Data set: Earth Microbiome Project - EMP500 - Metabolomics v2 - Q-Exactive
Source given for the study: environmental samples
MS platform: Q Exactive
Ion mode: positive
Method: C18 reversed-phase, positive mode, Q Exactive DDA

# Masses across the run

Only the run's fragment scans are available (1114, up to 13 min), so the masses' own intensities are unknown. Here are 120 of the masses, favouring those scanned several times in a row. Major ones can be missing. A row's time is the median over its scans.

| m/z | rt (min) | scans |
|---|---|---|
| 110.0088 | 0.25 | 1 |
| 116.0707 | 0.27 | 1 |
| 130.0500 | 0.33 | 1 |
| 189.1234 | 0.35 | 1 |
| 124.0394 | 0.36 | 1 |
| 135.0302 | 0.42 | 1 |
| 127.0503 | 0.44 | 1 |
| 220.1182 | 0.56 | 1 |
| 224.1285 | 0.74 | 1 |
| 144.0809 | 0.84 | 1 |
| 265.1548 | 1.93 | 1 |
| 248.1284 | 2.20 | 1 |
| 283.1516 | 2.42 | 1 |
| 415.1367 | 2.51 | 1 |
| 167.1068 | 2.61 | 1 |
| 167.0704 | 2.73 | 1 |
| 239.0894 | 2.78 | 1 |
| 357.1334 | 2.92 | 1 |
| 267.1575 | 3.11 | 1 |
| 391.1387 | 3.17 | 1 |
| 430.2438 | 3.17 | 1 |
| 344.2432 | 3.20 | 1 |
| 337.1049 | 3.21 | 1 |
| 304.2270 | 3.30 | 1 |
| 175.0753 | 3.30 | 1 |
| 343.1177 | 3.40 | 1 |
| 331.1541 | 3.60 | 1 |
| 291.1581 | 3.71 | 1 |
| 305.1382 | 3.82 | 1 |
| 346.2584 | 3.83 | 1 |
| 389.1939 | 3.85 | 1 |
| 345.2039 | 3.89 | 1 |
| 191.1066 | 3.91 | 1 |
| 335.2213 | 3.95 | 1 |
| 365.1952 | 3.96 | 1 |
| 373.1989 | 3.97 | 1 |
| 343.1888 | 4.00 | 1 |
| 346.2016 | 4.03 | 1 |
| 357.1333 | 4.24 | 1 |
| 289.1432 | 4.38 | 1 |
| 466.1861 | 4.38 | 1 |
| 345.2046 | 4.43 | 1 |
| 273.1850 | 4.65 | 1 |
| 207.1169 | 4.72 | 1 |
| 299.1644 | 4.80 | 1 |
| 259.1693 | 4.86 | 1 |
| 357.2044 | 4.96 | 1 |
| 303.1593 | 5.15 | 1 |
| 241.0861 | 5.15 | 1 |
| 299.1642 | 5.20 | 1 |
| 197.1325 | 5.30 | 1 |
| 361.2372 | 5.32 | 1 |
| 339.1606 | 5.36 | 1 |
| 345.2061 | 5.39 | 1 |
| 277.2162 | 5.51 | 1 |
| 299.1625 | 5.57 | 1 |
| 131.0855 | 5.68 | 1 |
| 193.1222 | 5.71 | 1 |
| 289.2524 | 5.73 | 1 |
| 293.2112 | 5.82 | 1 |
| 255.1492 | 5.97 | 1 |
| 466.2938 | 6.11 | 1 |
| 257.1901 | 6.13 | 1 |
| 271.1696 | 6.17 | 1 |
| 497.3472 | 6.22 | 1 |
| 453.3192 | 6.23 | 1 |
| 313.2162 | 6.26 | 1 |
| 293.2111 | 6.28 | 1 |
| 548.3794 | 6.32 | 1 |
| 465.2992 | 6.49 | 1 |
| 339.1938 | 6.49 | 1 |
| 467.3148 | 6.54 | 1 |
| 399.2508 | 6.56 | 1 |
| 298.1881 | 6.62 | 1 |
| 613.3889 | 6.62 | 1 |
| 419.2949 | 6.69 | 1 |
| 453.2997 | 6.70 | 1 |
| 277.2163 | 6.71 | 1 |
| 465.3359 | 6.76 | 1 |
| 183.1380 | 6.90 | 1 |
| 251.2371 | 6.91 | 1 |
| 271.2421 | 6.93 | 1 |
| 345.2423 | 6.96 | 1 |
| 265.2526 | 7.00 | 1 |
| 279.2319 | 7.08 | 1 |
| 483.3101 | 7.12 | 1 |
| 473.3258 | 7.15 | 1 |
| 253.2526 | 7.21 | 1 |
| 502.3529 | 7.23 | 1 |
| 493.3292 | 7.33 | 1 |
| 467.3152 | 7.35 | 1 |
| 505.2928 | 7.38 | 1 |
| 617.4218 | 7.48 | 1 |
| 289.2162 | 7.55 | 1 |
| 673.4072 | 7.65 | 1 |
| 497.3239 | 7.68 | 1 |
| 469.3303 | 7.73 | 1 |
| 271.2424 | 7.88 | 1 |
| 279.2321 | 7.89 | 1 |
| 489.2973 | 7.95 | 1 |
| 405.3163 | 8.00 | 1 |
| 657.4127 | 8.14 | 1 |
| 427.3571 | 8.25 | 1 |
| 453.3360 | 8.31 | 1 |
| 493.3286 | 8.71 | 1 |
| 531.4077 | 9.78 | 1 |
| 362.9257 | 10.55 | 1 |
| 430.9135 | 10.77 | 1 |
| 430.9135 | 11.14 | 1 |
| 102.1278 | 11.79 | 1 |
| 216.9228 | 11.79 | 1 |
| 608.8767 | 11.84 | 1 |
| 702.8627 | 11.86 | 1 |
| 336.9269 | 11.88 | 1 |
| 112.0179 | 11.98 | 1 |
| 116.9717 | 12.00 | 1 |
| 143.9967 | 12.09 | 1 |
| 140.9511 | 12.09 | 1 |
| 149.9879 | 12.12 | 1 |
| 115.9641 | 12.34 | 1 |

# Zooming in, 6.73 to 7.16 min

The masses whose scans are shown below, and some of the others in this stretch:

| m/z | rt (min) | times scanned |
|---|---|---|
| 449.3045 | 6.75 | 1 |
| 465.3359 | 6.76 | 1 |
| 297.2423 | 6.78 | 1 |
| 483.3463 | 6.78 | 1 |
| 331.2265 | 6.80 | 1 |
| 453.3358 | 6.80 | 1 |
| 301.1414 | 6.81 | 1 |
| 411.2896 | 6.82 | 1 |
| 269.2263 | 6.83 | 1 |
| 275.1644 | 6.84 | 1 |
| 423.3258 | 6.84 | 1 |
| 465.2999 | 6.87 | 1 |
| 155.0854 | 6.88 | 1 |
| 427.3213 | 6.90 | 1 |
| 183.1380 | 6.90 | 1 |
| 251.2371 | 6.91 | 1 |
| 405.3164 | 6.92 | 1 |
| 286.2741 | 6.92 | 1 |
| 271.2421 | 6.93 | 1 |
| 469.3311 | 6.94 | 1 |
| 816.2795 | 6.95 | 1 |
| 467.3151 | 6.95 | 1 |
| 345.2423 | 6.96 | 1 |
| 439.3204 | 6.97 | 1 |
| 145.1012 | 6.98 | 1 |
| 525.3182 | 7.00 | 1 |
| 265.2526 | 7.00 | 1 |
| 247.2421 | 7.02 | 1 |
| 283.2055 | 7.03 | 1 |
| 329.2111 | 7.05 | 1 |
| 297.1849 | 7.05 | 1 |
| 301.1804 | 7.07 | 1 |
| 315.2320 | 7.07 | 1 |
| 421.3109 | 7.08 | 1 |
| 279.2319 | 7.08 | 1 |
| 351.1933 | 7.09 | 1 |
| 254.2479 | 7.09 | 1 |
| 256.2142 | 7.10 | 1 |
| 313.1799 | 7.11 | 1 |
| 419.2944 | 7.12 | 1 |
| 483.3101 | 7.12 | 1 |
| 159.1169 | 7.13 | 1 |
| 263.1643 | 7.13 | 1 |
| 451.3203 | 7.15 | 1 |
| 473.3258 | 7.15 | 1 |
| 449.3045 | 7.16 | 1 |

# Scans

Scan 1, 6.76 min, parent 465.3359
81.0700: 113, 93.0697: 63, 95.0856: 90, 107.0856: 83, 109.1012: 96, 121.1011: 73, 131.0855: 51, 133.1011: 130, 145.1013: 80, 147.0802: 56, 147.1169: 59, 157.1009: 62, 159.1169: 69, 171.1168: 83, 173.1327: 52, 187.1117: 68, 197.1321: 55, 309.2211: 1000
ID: The ion is C31H45O3+.
Chance of each structure for C31H46O4 [M+H-H2O]+: Polyporenic acid C, C=C(CCC(C(=O)O)C1C(O)CC2(C)C3=CCC4C(C)(C)C(=O)CCC4(C)C3=CCC12C)C(C)C (19%); other (81%)
Assigned peaks: m/z 81.0700 C6H9+; m/z 93.0697 C7H9+; m/z 95.0856 C7H11+; m/z 107.0856 C8H11+; m/z 109.1012 C8H13+; m/z 147.0802 C10H11O+; m/z 187.1117 C13H15O+; m/z 197.1321 C15H17+; m/z 309.2211 C22H29O+

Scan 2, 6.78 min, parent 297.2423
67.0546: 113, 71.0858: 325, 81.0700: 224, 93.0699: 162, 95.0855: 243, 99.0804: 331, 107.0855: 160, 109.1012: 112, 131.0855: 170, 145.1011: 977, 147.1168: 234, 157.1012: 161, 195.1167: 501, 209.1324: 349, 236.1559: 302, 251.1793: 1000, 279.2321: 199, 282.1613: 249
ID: The ion is C18H33O3+. This scan alone may not settle the call.
Assigned peaks: m/z 67.0546 C5H7+; m/z 71.0858 C5H11+; m/z 81.0700 C6H9+; m/z 93.0699 C7H9+; m/z 95.0855 C7H11+; m/z 99.0804 C6H11O+; m/z 107.0855 C8H11+; m/z 109.1012 C8H13+; m/z 279.2321 C18H31O2+

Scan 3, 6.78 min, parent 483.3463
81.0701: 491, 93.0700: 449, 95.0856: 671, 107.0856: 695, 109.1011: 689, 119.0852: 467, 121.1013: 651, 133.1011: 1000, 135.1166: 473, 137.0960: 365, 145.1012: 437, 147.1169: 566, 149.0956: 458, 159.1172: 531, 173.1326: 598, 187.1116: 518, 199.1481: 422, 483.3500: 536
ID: Tentative formulas, best first: C31H47O4+, score 0.72. Assuming C31H47O4+: assigned product ions: 199.1481 C15H19+, 187.1116 C13H15O+, 149.0956 C10H13O+, 137.0960 C9H13O+, 119.0852 C9H11+, 109.1011 C8H13+, 107.0856 C8H11+, 95.0856 C7H11+, 93.0700 C7H9+, 81.0701 C6H9+.

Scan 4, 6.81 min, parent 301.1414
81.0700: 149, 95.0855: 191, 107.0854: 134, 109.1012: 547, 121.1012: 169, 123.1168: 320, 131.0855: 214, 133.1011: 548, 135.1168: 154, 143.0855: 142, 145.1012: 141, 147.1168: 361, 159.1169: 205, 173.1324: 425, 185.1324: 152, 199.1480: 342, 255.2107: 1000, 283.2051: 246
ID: Ion C16H22NaO4+, likely [M+Na]+ of C16H22O4; structure open.
Chance of each structure for C16H22O4 [M+Na]+: Dibutyl phthalate, CCCCOC(=O)c1ccccc1C(=O)OCCCC (22%); Diisobutyl phthalate, CC(C)COC(=O)c1ccccc1C(=O)OCC(C)C (8%); Dibutyl terephthalate, CCCCOC(=O)c1ccc(C(=O)OCCCC)cc1 (6%); other (64%)
Assigned peaks: m/z 81.0700 C6H9+; m/z 95.0855 C7H11+; m/z 107.0854 C8H11+; m/z 109.1012 C8H13+; m/z 123.1168 C9H15+; m/z 143.0855 C11H11+; m/z 185.1324 C14H17+; m/z 199.1480 C15H19+

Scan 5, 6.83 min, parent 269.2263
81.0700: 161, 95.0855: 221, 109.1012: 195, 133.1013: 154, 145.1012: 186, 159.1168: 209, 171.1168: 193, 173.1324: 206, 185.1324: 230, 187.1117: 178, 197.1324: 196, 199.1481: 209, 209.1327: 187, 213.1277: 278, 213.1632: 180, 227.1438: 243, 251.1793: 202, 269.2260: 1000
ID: The ion is C20H29+.
Assigned peaks: m/z 81.0700 C6H9+; m/z 95.0855 C7H11+; m/z 109.1012 C8H13+; m/z 185.1324 C14H17+; m/z 197.1324 C15H17+; m/z 199.1481 C15H19+; m/z 213.1632 C16H21+; m/z 269.2260 C20H29+ (precursor)

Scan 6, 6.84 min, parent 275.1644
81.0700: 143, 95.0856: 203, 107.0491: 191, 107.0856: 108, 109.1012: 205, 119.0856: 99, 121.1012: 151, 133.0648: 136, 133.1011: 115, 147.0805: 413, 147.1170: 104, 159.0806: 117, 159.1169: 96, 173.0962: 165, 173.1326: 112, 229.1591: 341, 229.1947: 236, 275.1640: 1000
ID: [M+H]+ of C17H22O3; a weak lead is Podocarpic acid, CC1(C(=O)O)CCCC2(C)c3cc(O)ccc3CCC12 or something close to it.
Chance of each structure for C17H22O3 [M+H]+: Podocarpic acid, CC1(C(=O)O)CCCC2(C)c3cc(O)ccc3CCC12 (33%); 13-Hydroxy-8,11,13-podocarpatrien-18-oic acid, CC1(C(=O)O)CCCC2(C)c3ccc(O)cc3CCC12 (16%); other (51%)
Assigned peaks: m/z 81.0700 C6H9+; m/z 95.0856 C7H11+; m/z 107.0491 C7H7O+; m/z 107.0856 C8H11+; m/z 109.1012 C8H13+; m/z 119.0856 C9H11+; m/z 133.0648 C9H9O+; m/z 147.0805 C10H11O+; m/z 159.0806 C11H11O+; m/z 173.0962 C12H13O+; m/z 229.1591 C16H21O+; m/z 275.1640 C17H23O3+ (precursor)

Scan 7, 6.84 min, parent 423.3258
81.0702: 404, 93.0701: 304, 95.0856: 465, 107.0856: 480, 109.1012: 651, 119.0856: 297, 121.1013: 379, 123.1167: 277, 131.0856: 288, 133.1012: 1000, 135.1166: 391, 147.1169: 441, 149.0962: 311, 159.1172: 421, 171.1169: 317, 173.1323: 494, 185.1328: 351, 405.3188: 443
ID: Level 3: related to the [M+H-H2O]+ ion of enoxolone, CC1(C(=O)O)CCC2(C)CCC3(C)C(=CC(=O)C4C5(C)CCC(O)C(C)(C)C5CCC43C)C2C1, with -CH2O (-30.0106 Da). 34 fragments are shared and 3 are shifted. That gives C29H43O2+. The link is tentative.
Assigned peaks: m/z 81.0702 C6H9+; m/z 93.0701 C7H9+; m/z 95.0856 C7H11+; m/z 107.0856 C8H11+; m/z 109.1012 C8H13+; m/z 119.0856 C9H11+; m/z 123.1167 C9H15+; m/z 149.0962 C10H13O+; m/z 185.1328 C14H17+

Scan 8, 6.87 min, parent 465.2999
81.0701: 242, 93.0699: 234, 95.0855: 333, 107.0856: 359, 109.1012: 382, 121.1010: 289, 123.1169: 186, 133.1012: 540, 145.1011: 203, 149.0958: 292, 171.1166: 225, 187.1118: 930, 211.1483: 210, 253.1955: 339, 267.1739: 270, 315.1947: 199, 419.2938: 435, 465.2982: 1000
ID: Ion formula probably C30H41O4+.
Assigned peaks: m/z 81.0701 C6H9+; m/z 93.0699 C7H9+; m/z 95.0855 C7H11+; m/z 107.0856 C8H11+; m/z 109.1012 C8H13+; m/z 123.1169 C9H15+; m/z 149.0958 C10H13O+; m/z 187.1118 C13H15O+; m/z 211.1483 C16H19+; m/z 253.1955 C19H25+; m/z 267.1739 C19H23O+; m/z 315.1947 C20H27O3+; m/z 419.2938 C29H39O2+; m/z 465.2982 C30H41O4+ (precursor)

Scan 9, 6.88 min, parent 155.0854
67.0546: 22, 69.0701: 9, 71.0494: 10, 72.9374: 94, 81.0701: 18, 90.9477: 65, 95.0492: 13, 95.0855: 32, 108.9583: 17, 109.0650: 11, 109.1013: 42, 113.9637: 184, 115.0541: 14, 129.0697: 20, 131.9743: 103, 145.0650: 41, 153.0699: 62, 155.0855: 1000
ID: Ion formula probably C12H11+. This spectrum alone may not be enough to confirm it.

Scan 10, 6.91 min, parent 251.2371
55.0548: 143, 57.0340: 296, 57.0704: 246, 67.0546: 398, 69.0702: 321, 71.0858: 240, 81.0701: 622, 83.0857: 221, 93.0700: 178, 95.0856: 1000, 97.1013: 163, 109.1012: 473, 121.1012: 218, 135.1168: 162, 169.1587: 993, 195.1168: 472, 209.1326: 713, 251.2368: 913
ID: Ion C17H31O+, likely [M+H]+ of C17H30O; structure open.
Chance of each structure for C17H30O [M+H]+: CCCCCCCCC(=O)C=CC1CCCCC1 (in silico) (11%); other (89%)
Assigned peaks: m/z 55.0548 C4H7+; m/z 57.0340 C3H5O+; m/z 57.0704 C4H9+; m/z 67.0546 C5H7+; m/z 69.0702 C5H9+; m/z 71.0858 C5H11+; m/z 81.0701 C6H9+; m/z 83.0857 C6H11+; m/z 93.0700 C7H9+; m/z 95.0856 C7H11+; m/z 97.1013 C7H13+; m/z 109.1012 C8H13+; m/z 169.1587 C11H21O+; m/z 251.2368 C17H31O+ (precursor)

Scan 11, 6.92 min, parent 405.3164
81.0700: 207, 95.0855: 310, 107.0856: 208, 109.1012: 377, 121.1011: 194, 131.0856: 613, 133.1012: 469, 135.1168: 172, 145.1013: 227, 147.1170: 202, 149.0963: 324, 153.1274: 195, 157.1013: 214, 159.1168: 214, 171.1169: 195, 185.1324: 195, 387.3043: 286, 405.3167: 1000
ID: The ion is C29H41O+. This scan alone may not settle the call.
Assigned peaks: m/z 81.0700 C6H9+; m/z 95.0855 C7H11+; m/z 107.0856 C8H11+; m/z 109.1012 C8H13+; m/z 149.0963 C10H13O+; m/z 153.1274 C10H17O+; m/z 185.1324 C14H17+; m/z 387.3043 C29H39+; m/z 405.3167 C29H41O+ (precursor)

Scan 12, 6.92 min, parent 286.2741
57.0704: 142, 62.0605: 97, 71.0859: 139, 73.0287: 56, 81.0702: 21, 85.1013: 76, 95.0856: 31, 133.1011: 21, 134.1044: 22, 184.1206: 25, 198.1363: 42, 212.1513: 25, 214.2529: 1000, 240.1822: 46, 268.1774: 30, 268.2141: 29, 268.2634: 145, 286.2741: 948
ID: Likely 3-hydroxy-N-tetradecylpropanamide, CCCCCCCCCCCCCCNC(=O)CCO or a close isomer (C17H35NO2, [M+H]+).
Assigned peaks: m/z 57.0704 C4H9+; m/z 62.0605 C2H8NO+; m/z 71.0859 C5H11+; m/z 73.0287 C3H5O2+; m/z 85.1013 C6H13+; m/z 214.2529 C14H32N+; m/z 268.2634 C17H34NO+; m/z 286.2741 C17H36NO2+ (precursor)

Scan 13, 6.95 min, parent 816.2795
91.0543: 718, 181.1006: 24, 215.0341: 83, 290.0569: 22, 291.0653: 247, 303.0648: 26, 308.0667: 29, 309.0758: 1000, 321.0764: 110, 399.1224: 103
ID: Ion formula probably C50H42NO10+.
Chance of each structure for C50H38O10 [M+NH4]+: O=C(Cc1ccccc1)Oc1c(OC(=O)Cc2ccccc2)c(-c2ccc(O)cc2)c(OC(=O)Cc2ccccc2)c(OC(=O)Cc2ccccc2)c1-c1ccc(O)cc1 (45%); other (55%)
Assigned peaks: m/z 91.0543 C7H7+; m/z 215.0341 C12H7O4+; m/z 291.0653 C18H11O4+; m/z 309.0758 C18H13O5+; m/z 321.0764 C19H13O5+; m/z 399.1224 C25H19O5+

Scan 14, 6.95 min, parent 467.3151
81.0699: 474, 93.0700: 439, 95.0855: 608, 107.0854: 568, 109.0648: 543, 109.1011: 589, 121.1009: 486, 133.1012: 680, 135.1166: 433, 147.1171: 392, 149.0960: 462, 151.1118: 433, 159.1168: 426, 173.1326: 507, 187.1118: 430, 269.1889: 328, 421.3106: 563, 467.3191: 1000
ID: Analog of Enoxolone (CC1(C(=O)O)CCC2(C)CCC3(C)C(=C2C1)CC(=O)C1C2(C)CCC(O)C(C)(C)C2CCC13C); mass difference -4.0313, -H4. (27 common, 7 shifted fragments) That gives C30H42O4 ([M+H]+). The scaffold is a hypothesis.
Assigned peaks: m/z 81.0699 C6H9+; m/z 93.0700 C7H9+; m/z 95.0855 C7H11+; m/z 107.0854 C8H11+; m/z 109.0648 C7H9O+; m/z 109.1011 C8H13+; m/z 149.0960 C10H13O+; m/z 421.3106 C29H41O2+; m/z 467.3191 C30H43O4+ (precursor)

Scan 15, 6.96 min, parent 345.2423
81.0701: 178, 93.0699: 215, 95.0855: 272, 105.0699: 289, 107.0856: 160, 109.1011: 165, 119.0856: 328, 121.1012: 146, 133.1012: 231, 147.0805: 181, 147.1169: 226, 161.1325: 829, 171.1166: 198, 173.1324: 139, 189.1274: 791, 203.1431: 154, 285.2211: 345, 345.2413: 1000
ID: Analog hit: FA 20:5 ethyl ester | [M+H]+ | delta +13.9793 | +O -H2. 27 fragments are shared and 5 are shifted. So [M+H]+ of C22H32O3. The formula is firmer than the structure.
Assigned peaks: m/z 81.0701 C6H9+; m/z 93.0699 C7H9+; m/z 95.0855 C7H11+; m/z 105.0699 C8H9+; m/z 107.0856 C8H11+; m/z 109.1011 C8H13+; m/z 119.0856 C9H11+; m/z 147.0805 C10H11O+; m/z 161.1325 C12H17+; m/z 189.1274 C13H17O+; m/z 203.1431 C14H19O+; m/z 285.2211 C20H29O+; m/z 345.2413 C22H33O3+ (precursor)

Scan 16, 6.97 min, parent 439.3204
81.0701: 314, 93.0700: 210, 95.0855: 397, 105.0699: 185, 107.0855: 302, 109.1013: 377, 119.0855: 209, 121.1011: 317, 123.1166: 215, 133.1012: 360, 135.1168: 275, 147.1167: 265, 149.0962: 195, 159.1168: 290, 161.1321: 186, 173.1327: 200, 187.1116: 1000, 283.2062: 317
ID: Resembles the [M+H-H2O]+ spectrum of 9-acetyl-17-hydroxy-10,14-dimethyl-20-oxahexacyclo[11.9.0.0<2,10>.0<4,9>.0<14, 19>.0<19,21>]docosane (CC(=O)C12CCCCC1CC1C3CC4OC45CC(O)CCC5(C)C3CCC12C, m/z 369.2788); the precursor differs by +C4H6O. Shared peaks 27, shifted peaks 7. That gives C29H43O3+. The formula is firmer than the structure.
Assigned peaks: m/z 81.0701 C6H9+; m/z 93.0700 C7H9+; m/z 95.0855 C7H11+; m/z 105.0699 C8H9+; m/z 107.0855 C8H11+; m/z 109.1013 C8H13+; m/z 119.0855 C9H11+; m/z 149.0962 C10H13O+; m/z 161.1321 C12H17+; m/z 187.1116 C13H15O+; m/z 283.2062 C20H27O+

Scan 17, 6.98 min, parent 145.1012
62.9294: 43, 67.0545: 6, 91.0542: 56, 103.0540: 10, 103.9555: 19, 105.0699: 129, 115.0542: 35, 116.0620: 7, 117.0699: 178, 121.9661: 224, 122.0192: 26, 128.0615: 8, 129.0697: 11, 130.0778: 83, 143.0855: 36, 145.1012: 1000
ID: The ion is C11H13+.
Assigned peaks: m/z 91.0542 C7H7+; m/z 103.0540 C8H7+; m/z 105.0699 C8H9+; m/z 115.0542 C9H7+; m/z 117.0699 C9H9+; m/z 129.0697 C10H9+; m/z 130.0778 C10H10+•

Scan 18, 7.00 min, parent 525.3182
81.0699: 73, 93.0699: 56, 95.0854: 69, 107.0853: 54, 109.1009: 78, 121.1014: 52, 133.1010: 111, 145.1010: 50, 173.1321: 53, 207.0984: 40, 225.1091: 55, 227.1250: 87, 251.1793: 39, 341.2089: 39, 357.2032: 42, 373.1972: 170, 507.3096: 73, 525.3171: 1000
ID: Ion formula probably C30H46NaO6+.
Assigned peaks: m/z 81.0699 C6H9+; m/z 93.0699 C7H9+; m/z 95.0854 C7H11+; m/z 107.0853 C8H11+; m/z 109.1009 C8H13+; m/z 207.0984 C10H16NaO3+; m/z 225.1091 C10H18NaO4+; m/z 227.1250 C10H20NaO4+; m/z 251.1793 C19H23+; m/z 341.2089 C20H30NaO3+; m/z 357.2032 C20H30NaO4+; m/z 507.3096 C30H44NaO5+; m/z 525.3171 C30H46NaO6+ (precursor)

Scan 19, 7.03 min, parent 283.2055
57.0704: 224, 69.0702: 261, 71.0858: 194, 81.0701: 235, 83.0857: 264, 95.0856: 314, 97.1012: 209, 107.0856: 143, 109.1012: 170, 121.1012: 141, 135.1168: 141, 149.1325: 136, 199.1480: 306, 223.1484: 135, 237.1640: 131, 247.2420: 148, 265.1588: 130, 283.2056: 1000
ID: The ion is C20H27O+.
Assigned peaks: m/z 57.0704 C4H9+; m/z 69.0702 C5H9+; m/z 71.0858 C5H11+; m/z 81.0701 C6H9+; m/z 83.0857 C6H11+; m/z 95.0856 C7H11+; m/z 97.1012 C7H13+; m/z 107.0856 C8H11+; m/z 109.1012 C8H13+; m/z 149.1325 C11H17+; m/z 199.1480 C15H19+; m/z 223.1484 C17H19+; m/z 237.1640 C18H21+; m/z 283.2056 C20H27O+ (precursor)

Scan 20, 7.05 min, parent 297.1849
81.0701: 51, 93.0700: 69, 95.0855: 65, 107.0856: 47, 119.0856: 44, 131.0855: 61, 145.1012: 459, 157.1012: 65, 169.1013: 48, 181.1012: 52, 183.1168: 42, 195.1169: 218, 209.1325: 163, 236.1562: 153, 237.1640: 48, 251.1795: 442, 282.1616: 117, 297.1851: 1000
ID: The ion is C20H25O2+. Class: Prenol lipids.
Assigned peaks: m/z 81.0701 C6H9+; m/z 93.0700 C7H9+; m/z 95.0855 C7H11+; m/z 107.0856 C8H11+; m/z 119.0856 C9H11+; m/z 169.1013 C13H13+; m/z 181.1012 C14H13+; m/z 183.1168 C14H15+; m/z 195.1169 C15H15+; m/z 209.1325 C16H17+; m/z 236.1562 C18H20+•; m/z 237.1640 C18H21+; m/z 251.1795 C19H23+; m/z 282.1616 C19H22O2+•; m/z 297.1851 C20H25O2+ (precursor)

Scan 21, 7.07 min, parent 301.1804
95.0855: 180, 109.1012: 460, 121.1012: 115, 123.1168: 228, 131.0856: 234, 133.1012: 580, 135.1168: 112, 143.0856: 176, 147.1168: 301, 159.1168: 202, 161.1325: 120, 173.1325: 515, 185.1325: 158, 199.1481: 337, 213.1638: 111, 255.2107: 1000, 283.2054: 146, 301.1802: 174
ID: The ion is C19H25O3+. Possibly formed in the source.
Assigned peaks: m/z 95.0855 C7H11+; m/z 109.1012 C8H13+; m/z 123.1168 C9H15+; m/z 143.0856 C11H11+; m/z 161.1325 C12H17+; m/z 185.1325 C14H17+; m/z 199.1481 C15H19+; m/z 213.1638 C16H21+; m/z 301.1802 C19H25O3+ (precursor)

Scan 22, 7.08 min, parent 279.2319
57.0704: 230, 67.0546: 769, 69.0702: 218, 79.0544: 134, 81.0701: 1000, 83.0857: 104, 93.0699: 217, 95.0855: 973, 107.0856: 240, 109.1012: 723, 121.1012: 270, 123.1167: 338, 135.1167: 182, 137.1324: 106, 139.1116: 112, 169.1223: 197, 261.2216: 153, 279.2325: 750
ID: The ion is C18H31O2+. Class: Fatty Acyls.
Assigned peaks: m/z 57.0704 C4H9+; m/z 67.0546 C5H7+; m/z 69.0702 C5H9+; m/z 79.0544 C6H7+; m/z 81.0701 C6H9+; m/z 83.0857 C6H11+; m/z 93.0699 C7H9+; m/z 95.0855 C7H11+; m/z 107.0856 C8H11+; m/z 109.1012 C8H13+; m/z 123.1167 C9H15+; m/z 137.1324 C10H17+; m/z 139.1116 C9H15O+; m/z 169.1223 C10H17O2+; m/z 261.2216 C18H29O+; m/z 279.2325 C18H31O2+ (precursor)

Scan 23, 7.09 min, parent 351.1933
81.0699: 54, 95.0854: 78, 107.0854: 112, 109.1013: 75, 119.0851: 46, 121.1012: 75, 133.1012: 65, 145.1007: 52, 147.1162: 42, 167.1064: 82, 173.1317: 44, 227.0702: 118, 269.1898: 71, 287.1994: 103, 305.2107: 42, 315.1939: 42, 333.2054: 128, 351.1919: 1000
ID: Ion C21H28NaO3+, likely [M+Na]+ of C21H28O3; structure open.
Assigned peaks: m/z 81.0699 C6H9+; m/z 95.0854 C7H11+; m/z 107.0854 C8H11+; m/z 109.1013 C8H13+; m/z 119.0851 C9H11+; m/z 167.1064 C10H15O2+; m/z 269.1898 C19H25O+; m/z 351.1919 C21H28NaO3+ (precursor)

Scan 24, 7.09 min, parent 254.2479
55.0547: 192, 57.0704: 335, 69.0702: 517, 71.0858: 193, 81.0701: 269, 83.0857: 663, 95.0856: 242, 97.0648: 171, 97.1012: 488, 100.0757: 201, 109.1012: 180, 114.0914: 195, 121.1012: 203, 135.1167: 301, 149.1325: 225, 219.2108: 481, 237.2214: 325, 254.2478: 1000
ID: Ion C16H32NO+, likely [M+H]+ of C16H31NO; structure open. Class: Fatty Acyls.
Assigned peaks: m/z 55.0547 C4H7+; m/z 57.0704 C4H9+; m/z 69.0702 C5H9+; m/z 71.0858 C5H11+; m/z 81.0701 C6H9+; m/z 83.0857 C6H11+; m/z 95.0856 C7H11+; m/z 97.0648 C6H9O+; m/z 97.1012 C7H13+; m/z 100.0757 C5H10NO+; m/z 109.1012 C8H13+; m/z 114.0914 C6H12NO+; m/z 219.2108 C16H27+; m/z 237.2214 C16H29O+; m/z 254.2478 C16H32NO+ (precursor)

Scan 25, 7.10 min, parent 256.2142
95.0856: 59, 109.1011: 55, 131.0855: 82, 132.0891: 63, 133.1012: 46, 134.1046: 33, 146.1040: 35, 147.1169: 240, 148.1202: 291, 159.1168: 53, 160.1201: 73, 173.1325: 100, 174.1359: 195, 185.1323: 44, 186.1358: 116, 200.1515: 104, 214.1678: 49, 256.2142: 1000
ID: Precursor loses C3H6 to 214.1678, C4H8 to 200.1515.

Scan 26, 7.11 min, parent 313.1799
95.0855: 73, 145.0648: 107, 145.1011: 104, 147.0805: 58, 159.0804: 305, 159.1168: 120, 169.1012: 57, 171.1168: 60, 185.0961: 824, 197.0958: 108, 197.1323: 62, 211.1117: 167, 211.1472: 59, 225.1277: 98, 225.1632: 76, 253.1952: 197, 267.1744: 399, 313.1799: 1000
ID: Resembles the [M+H-H2O]+ spectrum of 7-hydroxy-1,4a-dimethyl-9-oxo-7-propan-2-yl-2,3,4,4b,5,6,10,10a-octahydrophenanthrene-1-carboxylic acid (CC(C)C1(O)C=C2C(=O)CC3C(C)(C(=O)O)CCCC3(C)C2CC1, m/z 317.2111); the precursor differs by -H4. 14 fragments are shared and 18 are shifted. Ion formula C20H25O3+. The formula is firmer than the structure.
Assigned peaks: m/z 95.0855 C7H11+; m/z 145.0648 C10H9O+; m/z 147.0805 C10H11O+; m/z 159.0804 C11H11O+; m/z 169.1012 C13H13+; m/z 185.0961 C13H13O+; m/z 197.0958 C14H13O+; m/z 197.1323 C15H17+; m/z 211.1117 C15H15O+; m/z 211.1472 C16H19+; m/z 225.1277 C16H17O+; m/z 225.1632 C17H21+; m/z 267.1744 C19H23O+; m/z 313.1799 C20H25O3+ (precursor)

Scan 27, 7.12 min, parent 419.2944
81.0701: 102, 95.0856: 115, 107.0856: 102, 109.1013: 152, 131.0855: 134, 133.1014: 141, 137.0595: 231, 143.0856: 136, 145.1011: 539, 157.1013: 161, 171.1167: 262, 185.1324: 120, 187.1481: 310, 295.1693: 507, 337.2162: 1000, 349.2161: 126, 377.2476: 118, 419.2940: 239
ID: Ion formula probably C29H39O2+. Another ion of the same compound would help confirm this.
Assigned peaks: m/z 81.0701 C6H9+; m/z 95.0856 C7H11+; m/z 107.0856 C8H11+; m/z 109.1013 C8H13+; m/z 137.0595 C8H9O2+; m/z 143.0856 C11H11+; m/z 185.1324 C14H17+; m/z 187.1481 C14H19+; m/z 295.1693 C20H23O2+; m/z 337.2162 C23H29O2+; m/z 349.2161 C24H29O2+; m/z 377.2476 C26H33O2+; m/z 419.2940 C29H39O2+ (precursor)

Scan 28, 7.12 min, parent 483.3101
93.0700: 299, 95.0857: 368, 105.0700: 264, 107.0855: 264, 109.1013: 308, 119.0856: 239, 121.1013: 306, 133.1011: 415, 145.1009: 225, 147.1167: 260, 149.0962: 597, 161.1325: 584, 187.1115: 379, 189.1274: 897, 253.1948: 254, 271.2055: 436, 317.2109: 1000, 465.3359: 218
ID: C30H43O5+ fits the precursor's mass; [M+H]+ of C30H42O5. Structure not assigned.
Assigned peaks: m/z 93.0700 C7H9+; m/z 95.0857 C7H11+; m/z 105.0700 C8H9+; m/z 107.0855 C8H11+; m/z 109.1013 C8H13+; m/z 119.0856 C9H11+; m/z 149.0962 C10H13O+; m/z 161.1325 C12H17+; m/z 187.1115 C13H15O+; m/z 189.1274 C13H17O+; m/z 253.1948 C19H25+; m/z 271.2055 C19H27O+; m/z 317.2109 C20H29O3+

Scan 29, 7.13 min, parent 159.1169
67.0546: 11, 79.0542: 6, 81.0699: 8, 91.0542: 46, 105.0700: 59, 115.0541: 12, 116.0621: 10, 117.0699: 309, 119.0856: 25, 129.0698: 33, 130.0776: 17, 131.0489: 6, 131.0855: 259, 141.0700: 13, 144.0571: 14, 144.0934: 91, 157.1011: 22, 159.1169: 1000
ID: The ion is C12H15+.
Assigned peaks: m/z 91.0542 C7H7+; m/z 105.0700 C8H9+; m/z 117.0699 C9H9+; m/z 119.0856 C9H11+; m/z 129.0698 C10H9+; m/z 144.0934 C11H12+•

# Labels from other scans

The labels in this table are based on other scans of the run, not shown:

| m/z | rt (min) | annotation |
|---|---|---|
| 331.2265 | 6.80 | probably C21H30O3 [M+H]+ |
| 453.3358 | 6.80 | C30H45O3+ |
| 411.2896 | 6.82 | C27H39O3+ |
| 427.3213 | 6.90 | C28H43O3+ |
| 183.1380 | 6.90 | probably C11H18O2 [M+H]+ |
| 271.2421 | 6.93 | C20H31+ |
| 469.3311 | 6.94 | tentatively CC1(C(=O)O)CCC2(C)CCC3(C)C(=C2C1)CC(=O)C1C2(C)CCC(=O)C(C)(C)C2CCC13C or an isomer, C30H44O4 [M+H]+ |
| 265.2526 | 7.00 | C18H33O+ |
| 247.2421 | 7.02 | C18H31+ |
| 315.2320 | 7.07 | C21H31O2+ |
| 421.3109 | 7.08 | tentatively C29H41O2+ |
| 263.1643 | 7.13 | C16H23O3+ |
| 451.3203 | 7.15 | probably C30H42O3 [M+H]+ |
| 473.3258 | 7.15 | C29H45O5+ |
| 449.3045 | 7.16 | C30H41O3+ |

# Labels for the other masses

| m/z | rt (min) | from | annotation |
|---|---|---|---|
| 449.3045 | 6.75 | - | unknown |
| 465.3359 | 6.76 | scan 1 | C31H45O3+ |
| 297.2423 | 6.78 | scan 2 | probably C18H33O3+ |
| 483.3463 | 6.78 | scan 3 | unknown |
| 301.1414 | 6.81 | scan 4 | probably C16H22O4 [M+Na]+ |
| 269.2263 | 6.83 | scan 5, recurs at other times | C20H29+ (perhaps background, or a peak's tail) |
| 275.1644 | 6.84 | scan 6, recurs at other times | tentatively Podocarpic acid or an isomer, C17H22O3 [M+H]+ (perhaps background, or a peak's tail) |
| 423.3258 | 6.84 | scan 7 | C29H43O2+ |
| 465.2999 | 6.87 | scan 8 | tentatively C30H41O4+ |
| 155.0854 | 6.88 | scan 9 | tentatively C12H11+ |
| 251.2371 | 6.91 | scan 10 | probably C17H30O [M+H]+ |
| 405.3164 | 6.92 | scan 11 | probably C29H41O+ |
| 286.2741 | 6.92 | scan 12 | likely 3-hydroxy-N-tetradecylpropanamide or an isomer, C17H35NO2 [M+H]+ |
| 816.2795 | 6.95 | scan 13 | tentatively C50H42NO10+ |
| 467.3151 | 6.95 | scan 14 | probably C30H42O4 [M+H]+ |
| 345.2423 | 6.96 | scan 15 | probably C22H32O3 [M+H]+ |
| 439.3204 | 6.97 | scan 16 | C29H43O3+ |
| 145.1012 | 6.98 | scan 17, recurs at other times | C11H13+ (perhaps background, or a peak's tail) |
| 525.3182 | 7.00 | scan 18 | tentatively C30H46NaO6+ |
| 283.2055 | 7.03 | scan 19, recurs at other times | C20H27O+ (perhaps background, or a peak's tail) |
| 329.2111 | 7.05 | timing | probably [M+H]+ of the molecule that gives 351.1933 (C21H28O3) |
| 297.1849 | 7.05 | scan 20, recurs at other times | C20H25O2+ (perhaps background, or a peak's tail) |
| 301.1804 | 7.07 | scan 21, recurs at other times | C19H25O3+ (perhaps background, or a peak's tail) |
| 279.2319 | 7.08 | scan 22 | C18H31O2+ |
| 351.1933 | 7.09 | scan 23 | probably C21H28O3 [M+Na]+ |
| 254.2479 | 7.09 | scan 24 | probably C16H31NO [M+H]+ |
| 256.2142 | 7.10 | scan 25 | unknown |
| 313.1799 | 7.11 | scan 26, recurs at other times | C20H25O3+ (perhaps background, or a peak's tail) |
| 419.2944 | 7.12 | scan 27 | tentatively C29H39O2+ |
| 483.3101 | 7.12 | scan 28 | probably C30H42O5 [M+H]+ |
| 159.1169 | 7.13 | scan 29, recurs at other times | C12H15+ (perhaps background, or a peak's tail) |

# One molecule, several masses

- At 7.09 min, 2 masses probably come from one molecule, C21H28O3: 351.1933 [M+Na]+ and 329.2111 [M+H]+.